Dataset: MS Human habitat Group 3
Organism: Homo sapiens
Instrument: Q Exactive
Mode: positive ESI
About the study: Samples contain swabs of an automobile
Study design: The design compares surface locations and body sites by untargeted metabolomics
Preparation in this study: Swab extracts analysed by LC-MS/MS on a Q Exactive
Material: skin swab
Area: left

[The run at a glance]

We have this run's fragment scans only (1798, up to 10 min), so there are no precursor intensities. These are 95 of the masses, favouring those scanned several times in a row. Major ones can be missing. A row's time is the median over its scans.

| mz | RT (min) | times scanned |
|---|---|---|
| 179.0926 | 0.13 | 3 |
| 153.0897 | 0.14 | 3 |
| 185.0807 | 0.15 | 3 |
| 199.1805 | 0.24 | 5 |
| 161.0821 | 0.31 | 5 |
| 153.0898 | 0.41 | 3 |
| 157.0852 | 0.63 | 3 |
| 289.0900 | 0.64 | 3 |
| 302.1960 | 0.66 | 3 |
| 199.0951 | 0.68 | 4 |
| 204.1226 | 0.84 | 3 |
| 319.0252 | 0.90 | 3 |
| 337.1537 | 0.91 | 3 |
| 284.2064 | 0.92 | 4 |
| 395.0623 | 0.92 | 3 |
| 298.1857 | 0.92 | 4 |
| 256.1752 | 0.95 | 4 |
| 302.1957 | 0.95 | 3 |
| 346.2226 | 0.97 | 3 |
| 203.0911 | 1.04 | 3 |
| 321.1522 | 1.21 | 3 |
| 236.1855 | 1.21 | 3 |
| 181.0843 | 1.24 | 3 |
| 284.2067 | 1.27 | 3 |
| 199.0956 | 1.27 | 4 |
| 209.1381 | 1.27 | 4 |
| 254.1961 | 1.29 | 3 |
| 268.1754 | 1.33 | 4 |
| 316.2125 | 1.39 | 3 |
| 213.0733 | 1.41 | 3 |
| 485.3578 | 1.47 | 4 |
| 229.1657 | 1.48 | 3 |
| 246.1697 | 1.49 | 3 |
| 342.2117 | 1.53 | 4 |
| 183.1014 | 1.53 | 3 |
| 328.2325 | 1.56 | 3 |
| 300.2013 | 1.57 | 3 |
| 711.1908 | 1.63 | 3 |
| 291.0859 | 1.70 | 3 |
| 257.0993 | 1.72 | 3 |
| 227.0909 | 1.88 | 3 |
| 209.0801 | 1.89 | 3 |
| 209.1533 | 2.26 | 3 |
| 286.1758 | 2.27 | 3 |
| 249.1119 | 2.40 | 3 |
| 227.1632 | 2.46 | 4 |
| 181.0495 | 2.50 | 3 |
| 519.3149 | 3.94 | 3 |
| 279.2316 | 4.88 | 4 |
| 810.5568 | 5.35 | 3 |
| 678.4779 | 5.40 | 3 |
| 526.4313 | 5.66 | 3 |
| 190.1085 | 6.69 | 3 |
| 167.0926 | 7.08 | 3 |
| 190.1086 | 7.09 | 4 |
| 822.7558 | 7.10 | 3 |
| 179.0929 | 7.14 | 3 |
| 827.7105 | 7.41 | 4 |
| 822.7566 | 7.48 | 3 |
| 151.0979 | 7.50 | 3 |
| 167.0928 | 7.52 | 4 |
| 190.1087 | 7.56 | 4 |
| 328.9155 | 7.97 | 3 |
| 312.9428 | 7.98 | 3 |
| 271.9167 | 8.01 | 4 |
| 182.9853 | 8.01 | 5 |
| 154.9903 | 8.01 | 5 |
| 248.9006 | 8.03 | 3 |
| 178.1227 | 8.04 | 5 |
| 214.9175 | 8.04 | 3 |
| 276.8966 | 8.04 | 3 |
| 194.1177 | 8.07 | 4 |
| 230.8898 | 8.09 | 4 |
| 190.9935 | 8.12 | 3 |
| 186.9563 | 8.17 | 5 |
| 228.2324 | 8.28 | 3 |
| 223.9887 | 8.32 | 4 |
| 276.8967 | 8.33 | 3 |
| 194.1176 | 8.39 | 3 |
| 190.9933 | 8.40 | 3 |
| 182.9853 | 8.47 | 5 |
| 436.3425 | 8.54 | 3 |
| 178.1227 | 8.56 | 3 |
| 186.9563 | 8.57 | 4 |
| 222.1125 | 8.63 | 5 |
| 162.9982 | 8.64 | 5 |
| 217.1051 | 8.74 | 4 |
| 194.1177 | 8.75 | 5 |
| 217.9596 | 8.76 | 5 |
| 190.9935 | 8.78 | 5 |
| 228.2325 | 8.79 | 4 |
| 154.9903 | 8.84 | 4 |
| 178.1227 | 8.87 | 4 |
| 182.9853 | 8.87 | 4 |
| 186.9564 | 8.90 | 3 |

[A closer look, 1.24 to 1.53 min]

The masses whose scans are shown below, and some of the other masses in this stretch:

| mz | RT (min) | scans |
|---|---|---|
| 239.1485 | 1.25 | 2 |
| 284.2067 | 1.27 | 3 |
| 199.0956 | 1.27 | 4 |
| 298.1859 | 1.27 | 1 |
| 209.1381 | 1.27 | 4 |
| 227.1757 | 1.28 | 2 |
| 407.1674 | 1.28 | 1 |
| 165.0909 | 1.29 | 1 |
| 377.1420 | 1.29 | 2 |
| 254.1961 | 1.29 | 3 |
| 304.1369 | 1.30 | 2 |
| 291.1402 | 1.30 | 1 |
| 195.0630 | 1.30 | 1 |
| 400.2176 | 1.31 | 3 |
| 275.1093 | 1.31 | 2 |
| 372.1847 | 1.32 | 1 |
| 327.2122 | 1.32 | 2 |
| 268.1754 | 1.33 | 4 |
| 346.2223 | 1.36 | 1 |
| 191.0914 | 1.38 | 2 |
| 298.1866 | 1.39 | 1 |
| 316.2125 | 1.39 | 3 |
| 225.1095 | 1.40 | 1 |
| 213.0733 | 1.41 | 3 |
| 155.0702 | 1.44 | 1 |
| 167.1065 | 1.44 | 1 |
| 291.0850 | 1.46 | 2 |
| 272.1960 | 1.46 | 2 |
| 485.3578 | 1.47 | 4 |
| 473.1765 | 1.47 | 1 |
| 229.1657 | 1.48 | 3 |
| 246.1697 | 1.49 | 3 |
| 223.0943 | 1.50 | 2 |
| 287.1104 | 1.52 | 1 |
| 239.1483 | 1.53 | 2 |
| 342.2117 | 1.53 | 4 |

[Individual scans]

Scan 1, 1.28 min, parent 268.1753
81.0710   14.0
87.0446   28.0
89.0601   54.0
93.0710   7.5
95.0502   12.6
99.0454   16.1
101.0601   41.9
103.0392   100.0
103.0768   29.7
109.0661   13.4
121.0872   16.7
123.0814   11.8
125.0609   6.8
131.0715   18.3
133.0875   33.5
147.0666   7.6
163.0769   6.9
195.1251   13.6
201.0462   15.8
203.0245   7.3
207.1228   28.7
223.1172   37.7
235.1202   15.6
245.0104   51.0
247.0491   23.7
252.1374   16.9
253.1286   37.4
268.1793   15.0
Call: Best ion formula, uncertain: C11H26NO6+.
Peak assignments:
- 268.1793 = precursor
- 223.1172 = C9H19O6+ (C2H7N lost)
- 207.1228 = C9H19O5+ (C2H7NO lost)
- 195.1251 = C11H17NO2+•
- 131.0715 = C6H11O3+
- 125.0609 = C7H9O2+
- 123.0814 = C8H11O+
- 103.0392 = C4H7O3+
- 101.0601 = C5H9O2+
- 95.0502 = C6H7O+
- 93.0710 = C7H9+
- 89.0601 = C4H9O2+
- 87.0446 = C4H7O2+
- 81.0710 = C6H9+

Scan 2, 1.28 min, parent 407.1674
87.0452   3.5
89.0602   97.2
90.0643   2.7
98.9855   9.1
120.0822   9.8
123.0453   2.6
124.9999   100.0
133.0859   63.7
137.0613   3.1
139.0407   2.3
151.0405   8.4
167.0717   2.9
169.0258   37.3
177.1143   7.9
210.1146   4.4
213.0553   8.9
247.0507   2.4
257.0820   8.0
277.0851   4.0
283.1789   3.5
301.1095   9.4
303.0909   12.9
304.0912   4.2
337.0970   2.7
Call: Fragments with one fitting formula: 89.0602 C4H9O2+.

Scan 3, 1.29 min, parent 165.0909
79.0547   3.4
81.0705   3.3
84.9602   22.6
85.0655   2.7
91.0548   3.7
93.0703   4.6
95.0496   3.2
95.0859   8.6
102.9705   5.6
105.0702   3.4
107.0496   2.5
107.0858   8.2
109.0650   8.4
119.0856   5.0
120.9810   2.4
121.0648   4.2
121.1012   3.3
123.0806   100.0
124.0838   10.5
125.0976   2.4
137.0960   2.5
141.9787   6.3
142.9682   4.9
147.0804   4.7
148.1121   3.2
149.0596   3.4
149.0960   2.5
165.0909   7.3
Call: C10H13O2+; most likely C10H12O2 as [M+H]+. No structure assigned.
Peak assignments:
- 165.0909 = precursor
- 147.0804 = C10H11O+ (H2O lost)
- 123.0806 = C8H11O+ (C2H2O lost)
- 121.0648 = C8H9O+ (C2H4O lost)
- 119.0856 = C9H11+ (CH2O2 lost)
- 109.0650 = C7H9O+ (C3H4O lost)
- 107.0858 = C8H11+ (C2H2O2 lost)
- 95.0859 = C7H11+ (C3H2O2 lost)
- 93.0703 = C7H9+ (C3H4O2 lost)

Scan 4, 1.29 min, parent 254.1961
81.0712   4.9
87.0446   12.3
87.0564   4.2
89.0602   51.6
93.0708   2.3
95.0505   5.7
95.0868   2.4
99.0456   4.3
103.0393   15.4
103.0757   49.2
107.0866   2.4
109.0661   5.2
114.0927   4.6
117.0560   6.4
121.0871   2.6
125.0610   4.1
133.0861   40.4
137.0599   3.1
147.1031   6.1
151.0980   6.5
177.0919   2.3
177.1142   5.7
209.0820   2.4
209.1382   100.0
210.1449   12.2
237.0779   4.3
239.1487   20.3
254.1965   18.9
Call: C11H28NO5+; most likely C11H24O5 as [M+NH4]+. No structure assigned.
Peak assignments:
- 254.1965 = precursor
- 209.1382 = C9H21O5+ (C2H7N lost)
- 103.0757 = C5H11O2+
- 103.0393 = C4H7O3+
- 89.0602 = C4H9O2+
- 87.0446 = C4H7O2+
Possible structures for C11H24O5 [M+NH4]+ (probability):
- 1-[2-[2-(2-ethoxyethoxy)ethoxy]ethoxy]-2-methoxyethane, CCOCCOCCOCCOCCOC 0.21
- not listed 0.79

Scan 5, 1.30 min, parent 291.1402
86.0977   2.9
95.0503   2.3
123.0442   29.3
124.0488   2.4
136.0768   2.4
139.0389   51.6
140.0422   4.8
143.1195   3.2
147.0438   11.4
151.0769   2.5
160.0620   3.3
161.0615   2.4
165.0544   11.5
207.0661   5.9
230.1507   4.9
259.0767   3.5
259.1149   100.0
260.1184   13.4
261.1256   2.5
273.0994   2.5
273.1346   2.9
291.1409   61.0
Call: Precursor loses CH4O to 259.1149. Fragments with one fitting formula: 123.0442 C7H7O2+.

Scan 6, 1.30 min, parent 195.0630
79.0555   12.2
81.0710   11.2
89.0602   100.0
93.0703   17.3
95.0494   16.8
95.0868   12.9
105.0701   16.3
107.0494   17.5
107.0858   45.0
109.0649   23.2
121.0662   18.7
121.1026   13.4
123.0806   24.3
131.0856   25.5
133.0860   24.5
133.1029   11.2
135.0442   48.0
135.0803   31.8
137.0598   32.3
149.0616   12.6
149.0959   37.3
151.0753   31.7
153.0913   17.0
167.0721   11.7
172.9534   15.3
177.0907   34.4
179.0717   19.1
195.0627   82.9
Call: Ion formula C8H12NaO4+; adduct and structure open. This ion alone may not settle the call.

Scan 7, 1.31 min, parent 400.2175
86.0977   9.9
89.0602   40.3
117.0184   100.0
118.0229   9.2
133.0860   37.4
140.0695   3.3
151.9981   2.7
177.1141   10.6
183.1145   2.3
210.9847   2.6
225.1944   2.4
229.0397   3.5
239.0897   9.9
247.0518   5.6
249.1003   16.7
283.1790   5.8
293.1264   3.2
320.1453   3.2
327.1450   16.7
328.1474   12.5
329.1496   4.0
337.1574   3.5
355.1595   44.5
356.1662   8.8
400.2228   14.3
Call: C16H34NO10+; most likely C16H30O10 as [M+NH4]+. No structure assigned.
Peak assignments:
- 400.2228 = precursor
- 355.1595 = C14H27O10+ (C2H7N lost)
- 117.0184 = C4H5O4+
- 89.0602 = C4H9O2+
Possible structures for C16H30O10 [M+NH4]+ (probability):
- CCOCCOCCOCCOC(=O)C(=O)OCCOCCOCCO (in silico) 0.09
- CCOC(=O)C(=O)OCCOCCOCCOCCOCCOCCO (in silico) 0.04
- CCOCCOCCOCCOCCOCCOCCOC(=O)C(=O)O (in silico) 0.04
- not listed 0.83

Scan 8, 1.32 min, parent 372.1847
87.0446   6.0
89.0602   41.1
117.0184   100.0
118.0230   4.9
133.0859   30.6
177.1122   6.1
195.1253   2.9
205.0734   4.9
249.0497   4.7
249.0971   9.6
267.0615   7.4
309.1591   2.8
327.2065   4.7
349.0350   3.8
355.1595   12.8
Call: C14H30NO10+; most likely C14H26O10 as [M+NH4]+. No structure assigned.
Peak assignments:
- 355.1595 = C14H27O10+ (NH3 lost)
- 117.0184 = C4H5O4+
- 89.0602 = C4H9O2+
- 87.0446 = C4H7O2+
Possible structures for C14H26O10 [M+NH4]+ (probability):
- O=C(O)C(=O)OCCOCCOCCOCCOCCOCCO (in silico) 0.22
- not listed 0.78

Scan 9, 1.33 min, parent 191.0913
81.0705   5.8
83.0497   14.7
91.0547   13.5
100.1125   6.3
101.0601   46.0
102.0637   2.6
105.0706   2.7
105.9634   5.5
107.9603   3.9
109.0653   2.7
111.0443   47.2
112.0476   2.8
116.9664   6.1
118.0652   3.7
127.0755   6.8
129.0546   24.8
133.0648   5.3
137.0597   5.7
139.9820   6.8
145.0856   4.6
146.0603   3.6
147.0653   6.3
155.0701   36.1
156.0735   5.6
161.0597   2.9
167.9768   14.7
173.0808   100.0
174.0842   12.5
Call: Tentatively 6-(2-hydroxyethoxy)-6-oxohexanoic acid, O=C(O)CCCCC(=O)OCCO (C8H14O5, [M+H]+).
Peak assignments:
- 173.0808 = C8H13O4+ (H2O lost)
- 155.0701 = C8H11O3+ (2 H2O lost)
- 147.0653 = C6H11O4+ (C2H4O lost)
- 145.0856 = C7H13O3+ (CH2O2 lost)
- 137.0597 = C8H9O2+ (3 H2O lost)
- 129.0546 = C6H9O3+ (C2H6O2 lost)
- 127.0755 = C7H11O2+ (CH2O2 + H2O lost)
- 111.0443 = C6H7O2+
- 101.0601 = C5H9O2+ (C3H6O3 lost)
- 91.0547 = C7H7+
- 83.0497 = C5H7O+
- 81.0705 = C6H9+
Possible structures for C8H14O5 [M+H]+ (probability):
- 6-(2-hydroxyethoxy)-6-oxohexanoic acid, O=C(O)CCCCC(=O)OCCO 0.51
- 5-(2-hydroxy-1,3-dioxolan-2-yl)pentanoic acid, O=C(O)CCCCC1(O)OCCO1 0.03
- not listed 0.46

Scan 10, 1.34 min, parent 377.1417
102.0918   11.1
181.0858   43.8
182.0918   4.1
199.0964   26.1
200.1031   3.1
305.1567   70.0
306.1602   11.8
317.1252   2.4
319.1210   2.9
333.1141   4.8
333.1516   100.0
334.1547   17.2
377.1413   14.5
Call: C14H26NaO10+; most likely C14H26O10 as [M+Na]+. No structure assigned. This ion alone may not settle the call.
Peak assignments:
- 377.1413 = precursor
- 333.1516 = C13H26NaO8+ (CO2 lost)
- 305.1567 = C12H26NaO7+ (C2O3 lost)
- 199.0964 = C10H15O4+
- 181.0858 = C10H13O3+

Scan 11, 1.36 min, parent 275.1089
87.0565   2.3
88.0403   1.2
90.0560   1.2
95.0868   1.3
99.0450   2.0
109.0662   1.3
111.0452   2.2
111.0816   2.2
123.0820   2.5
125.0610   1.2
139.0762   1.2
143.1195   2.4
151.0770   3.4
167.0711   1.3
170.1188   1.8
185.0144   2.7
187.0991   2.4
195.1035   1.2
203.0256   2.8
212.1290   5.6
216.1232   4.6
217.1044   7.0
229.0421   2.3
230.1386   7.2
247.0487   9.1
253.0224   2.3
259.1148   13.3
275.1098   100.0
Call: Fragments with one fitting formula: 139.0762 C8H11O2+.

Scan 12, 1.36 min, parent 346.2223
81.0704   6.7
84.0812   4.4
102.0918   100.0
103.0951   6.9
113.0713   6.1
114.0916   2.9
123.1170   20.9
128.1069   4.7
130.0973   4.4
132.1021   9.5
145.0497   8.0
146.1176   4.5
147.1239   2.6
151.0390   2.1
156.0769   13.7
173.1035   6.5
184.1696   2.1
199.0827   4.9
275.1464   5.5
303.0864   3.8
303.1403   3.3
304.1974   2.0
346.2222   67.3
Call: C17H32NO6+; most likely C17H31NO6 as [M+H]+. No structure assigned. A better scan would help confirm this.
Peak assignments:
- 346.2222 = precursor
- 146.1176 = C7H16NO2+
- 145.0497 = C6H9O4+
- 132.1021 = C6H14NO2+
- 128.1069 = C7H14NO+
- 123.1170 = C9H15+
- 102.0918 = C5H12NO+
- 84.0812 = C5H10N+
- 81.0704 = C6H9+
Possible structures for C17H31NO6 [M+H]+ (probability):
- CC1(C)CC(OC(=O)CCC(=O)OCCO)CC(C)(C)N1CCO (in silico) 0.14
- CC1(C)CC(OCCOC(=O)CCC(=O)O)CC(C)(C)N1CCO (in silico) 0.05
- not listed 0.81

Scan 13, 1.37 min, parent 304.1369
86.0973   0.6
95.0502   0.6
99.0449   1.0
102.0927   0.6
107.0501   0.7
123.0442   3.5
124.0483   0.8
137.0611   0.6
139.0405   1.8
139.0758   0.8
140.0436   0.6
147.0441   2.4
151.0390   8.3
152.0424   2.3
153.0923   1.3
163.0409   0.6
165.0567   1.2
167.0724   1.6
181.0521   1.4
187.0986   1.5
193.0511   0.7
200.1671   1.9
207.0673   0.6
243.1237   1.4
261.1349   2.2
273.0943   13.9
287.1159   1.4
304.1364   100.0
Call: Fragments with one fitting formula: 139.0758 C8H11O2+, 123.0442 C7H7O2+.

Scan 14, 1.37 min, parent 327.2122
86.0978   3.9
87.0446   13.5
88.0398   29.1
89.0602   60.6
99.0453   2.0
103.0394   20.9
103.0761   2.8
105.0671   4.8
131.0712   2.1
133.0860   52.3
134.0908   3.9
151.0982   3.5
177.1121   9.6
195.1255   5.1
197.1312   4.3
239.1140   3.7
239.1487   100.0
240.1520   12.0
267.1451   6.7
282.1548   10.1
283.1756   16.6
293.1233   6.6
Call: C13H31N2O7+; most likely C13H27NO7 as [M+NH4]+. No structure assigned.
Peak assignments:
- 283.1756 = C12H27O7+ (CH4N2 lost)
- 282.1548 = C11H24NO7+ (C2H7N lost)
- 267.1451 = C11H23O7+ (C2H8N2 lost)
- 239.1487 = C10H23O6+ (C3H8N2O lost)
- 103.0394 = C4H7O3+
- 89.0602 = C4H9O2+
- 88.0398 = C3H6NO2+
- 87.0446 = C4H7O2+

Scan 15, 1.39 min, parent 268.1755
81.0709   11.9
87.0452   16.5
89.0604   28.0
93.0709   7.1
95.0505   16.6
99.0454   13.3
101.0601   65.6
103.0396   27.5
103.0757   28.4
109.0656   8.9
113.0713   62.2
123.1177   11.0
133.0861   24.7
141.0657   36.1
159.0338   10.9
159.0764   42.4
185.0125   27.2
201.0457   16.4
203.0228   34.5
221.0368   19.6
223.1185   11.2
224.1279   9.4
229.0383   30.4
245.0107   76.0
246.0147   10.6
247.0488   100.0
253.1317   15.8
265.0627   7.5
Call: Best ion formula, uncertain: C11H26NO6+. A better scan would help confirm this. Much of the strong signal is not assigned to this ion.

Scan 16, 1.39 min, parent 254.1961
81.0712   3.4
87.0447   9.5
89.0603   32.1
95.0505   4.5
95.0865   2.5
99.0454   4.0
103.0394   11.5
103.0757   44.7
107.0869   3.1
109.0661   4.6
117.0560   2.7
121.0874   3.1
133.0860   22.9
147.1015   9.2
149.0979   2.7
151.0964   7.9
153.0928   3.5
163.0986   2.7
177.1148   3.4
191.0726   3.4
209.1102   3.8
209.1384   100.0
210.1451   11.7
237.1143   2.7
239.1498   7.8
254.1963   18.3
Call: C11H28NO5+; most likely C11H24O5 as [M+NH4]+. No structure assigned.
Peak assignments:
- 254.1963 = precursor
- 209.1384 = C9H21O5+ (C2H7N lost)
- 151.0964 = C6H15O4+
- 103.0757 = C5H11O2+
- 103.0394 = C4H7O3+
- 89.0603 = C4H9O2+
- 87.0447 = C4H7O2+
Possible structures for C11H24O5 [M+NH4]+ (probability):
- 1-[2-[2-(2-ethoxyethoxy)ethoxy]ethoxy]-2-methoxyethane, CCOCCOCCOCCOCCOC 0.21
- not listed 0.79

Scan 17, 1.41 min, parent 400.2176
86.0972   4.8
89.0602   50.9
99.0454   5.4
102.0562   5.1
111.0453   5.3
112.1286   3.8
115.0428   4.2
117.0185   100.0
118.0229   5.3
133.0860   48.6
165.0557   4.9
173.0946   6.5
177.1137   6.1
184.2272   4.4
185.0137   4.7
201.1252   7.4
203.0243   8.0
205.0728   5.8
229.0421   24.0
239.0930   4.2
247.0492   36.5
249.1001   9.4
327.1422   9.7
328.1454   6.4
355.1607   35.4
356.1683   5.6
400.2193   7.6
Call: C16H34NO10+; most likely C16H30O10 as [M+NH4]+. No structure assigned.
Peak assignments:
- 400.2193 = precursor
- 355.1607 = C14H27O10+ (C2H7N lost)
- 165.0557 = C9H9O3+
- 117.0185 = C4H5O4+
- 89.0602 = C4H9O2+
Possible structures for C16H30O10 [M+NH4]+ (probability):
- CCOCCOCCOCCOC(=O)C(=O)OCCOCCOCCO (in silico) 0.09
- CCOC(=O)C(=O)OCCOCCOCCOCCOCCOCCO (in silico) 0.04
- CCOCCOCCOCCOCCOCCOCCOC(=O)C(=O)O (in silico) 0.04
- not listed 0.83

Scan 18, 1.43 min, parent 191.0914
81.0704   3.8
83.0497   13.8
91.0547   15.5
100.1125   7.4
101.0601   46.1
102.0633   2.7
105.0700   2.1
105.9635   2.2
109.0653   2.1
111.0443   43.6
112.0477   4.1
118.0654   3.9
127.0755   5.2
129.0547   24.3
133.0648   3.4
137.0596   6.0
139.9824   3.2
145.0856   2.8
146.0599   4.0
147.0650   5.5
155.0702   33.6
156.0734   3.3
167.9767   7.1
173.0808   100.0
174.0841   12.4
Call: Tentatively 6-(2-hydroxyethoxy)-6-oxohexanoic acid, O=C(O)CCCCC(=O)OCCO (C8H14O5, [M+H]+).
Peak assignments:
- 173.0808 = C8H13O4+ (H2O lost)
- 155.0702 = C8H11O3+ (2 H2O lost)
- 147.0650 = C6H11O4+ (C2H4O lost)
- 137.0596 = C8H9O2+ (3 H2O lost)
- 129.0547 = C6H9O3+ (C2H6O2 lost)
- 127.0755 = C7H11O2+ (CH2O2 + H2O lost)
- 111.0443 = C6H7O2+
- 101.0601 = C5H9O2+ (C3H6O3 lost)
- 91.0547 = C7H7+
- 83.0497 = C5H7O+
Possible structures for C8H14O5 [M+H]+ (probability):
- 6-(2-hydroxyethoxy)-6-oxohexanoic acid, O=C(O)CCCCC(=O)OCCO 0.52
- 5-(2-hydroxy-1,3-dioxolan-2-yl)pentanoic acid, O=C(O)CCCCC1(O)OCCO1 0.03
- not listed 0.45

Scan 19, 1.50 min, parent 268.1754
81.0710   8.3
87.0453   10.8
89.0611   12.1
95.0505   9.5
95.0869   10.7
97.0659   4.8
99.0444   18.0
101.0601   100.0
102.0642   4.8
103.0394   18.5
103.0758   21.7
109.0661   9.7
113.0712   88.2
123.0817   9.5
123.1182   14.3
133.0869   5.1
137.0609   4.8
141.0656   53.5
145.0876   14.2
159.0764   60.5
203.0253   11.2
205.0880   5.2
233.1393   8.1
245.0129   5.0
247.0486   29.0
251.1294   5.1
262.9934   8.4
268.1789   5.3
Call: C11H26NO6+; most likely C11H22O6 as [M+NH4]+. No structure assigned. Much of the strong signal is not assigned to this ion.

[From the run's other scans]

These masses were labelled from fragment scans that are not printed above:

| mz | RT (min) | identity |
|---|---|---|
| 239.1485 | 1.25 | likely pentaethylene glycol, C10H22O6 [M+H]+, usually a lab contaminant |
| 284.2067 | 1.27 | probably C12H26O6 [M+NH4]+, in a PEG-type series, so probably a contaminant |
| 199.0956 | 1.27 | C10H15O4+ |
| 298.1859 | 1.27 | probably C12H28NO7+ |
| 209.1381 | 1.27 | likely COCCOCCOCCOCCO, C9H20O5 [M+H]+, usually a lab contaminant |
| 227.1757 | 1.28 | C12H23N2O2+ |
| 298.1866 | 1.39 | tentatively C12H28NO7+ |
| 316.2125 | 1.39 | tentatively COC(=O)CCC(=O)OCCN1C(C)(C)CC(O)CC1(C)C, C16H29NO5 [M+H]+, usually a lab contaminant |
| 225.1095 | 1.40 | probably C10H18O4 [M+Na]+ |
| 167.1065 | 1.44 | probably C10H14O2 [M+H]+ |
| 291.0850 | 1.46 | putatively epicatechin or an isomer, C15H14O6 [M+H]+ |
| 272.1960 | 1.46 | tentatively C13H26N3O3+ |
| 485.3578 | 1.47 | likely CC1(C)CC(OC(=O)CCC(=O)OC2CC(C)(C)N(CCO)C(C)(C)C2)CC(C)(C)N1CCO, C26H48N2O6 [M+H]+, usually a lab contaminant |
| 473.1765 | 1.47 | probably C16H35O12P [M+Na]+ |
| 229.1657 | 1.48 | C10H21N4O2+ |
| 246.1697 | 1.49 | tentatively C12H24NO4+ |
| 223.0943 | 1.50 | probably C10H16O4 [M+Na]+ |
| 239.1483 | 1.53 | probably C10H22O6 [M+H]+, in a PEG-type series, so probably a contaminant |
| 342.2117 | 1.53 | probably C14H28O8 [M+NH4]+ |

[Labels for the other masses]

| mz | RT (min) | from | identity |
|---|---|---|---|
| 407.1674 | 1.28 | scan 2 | no label |
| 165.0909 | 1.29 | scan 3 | probably C10H12O2 [M+H]+ |
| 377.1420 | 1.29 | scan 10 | probably C14H26O10 [M+Na]+ |
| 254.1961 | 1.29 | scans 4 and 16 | probably C11H24O5 [M+NH4]+ |
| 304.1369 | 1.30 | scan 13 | no label |
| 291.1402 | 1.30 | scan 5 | no label |
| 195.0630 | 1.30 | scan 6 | probably C8H12NaO4+ |
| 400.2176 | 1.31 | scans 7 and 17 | probably C16H30O10 [M+NH4]+ |
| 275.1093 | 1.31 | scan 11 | no label |
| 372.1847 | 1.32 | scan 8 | probably C14H26O10 [M+NH4]+ |
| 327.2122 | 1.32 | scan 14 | probably C13H27NO7 [M+NH4]+ |
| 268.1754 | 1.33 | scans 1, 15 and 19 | probably C11H22O6 [M+NH4]+ (the spectrum may be mixed) |
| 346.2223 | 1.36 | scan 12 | probably C17H31NO6 [M+H]+ |
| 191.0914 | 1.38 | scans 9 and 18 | tentatively 6-(2-hydroxyethoxy)-6-oxohexanoic acid, C8H14O5 [M+H]+, usually a lab contaminant |
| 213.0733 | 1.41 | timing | probably [M+Na]+ of the molecule that gives 191.0914 (tentatively 6-(2-hydroxyethoxy)-6-oxohexanoic acid), usually a lab contaminant |
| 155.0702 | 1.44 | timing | probably [M+H-2H2O]+ of the molecule that gives 191.0914 (tentatively 6-(2-hydroxyethoxy)-6-oxohexanoic acid), usually a lab contaminant |
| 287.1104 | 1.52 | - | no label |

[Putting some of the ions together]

- At 1.38 min, 3 masses probably come from one molecule, tentatively 6-(2-hydroxyethoxy)-6-oxohexanoic acid (C8H14O5), usually a lab contaminant: 191.0914 [M+H]+, 213.0733 [M+Na]+ and 155.0702 [M+H-2H2O]+.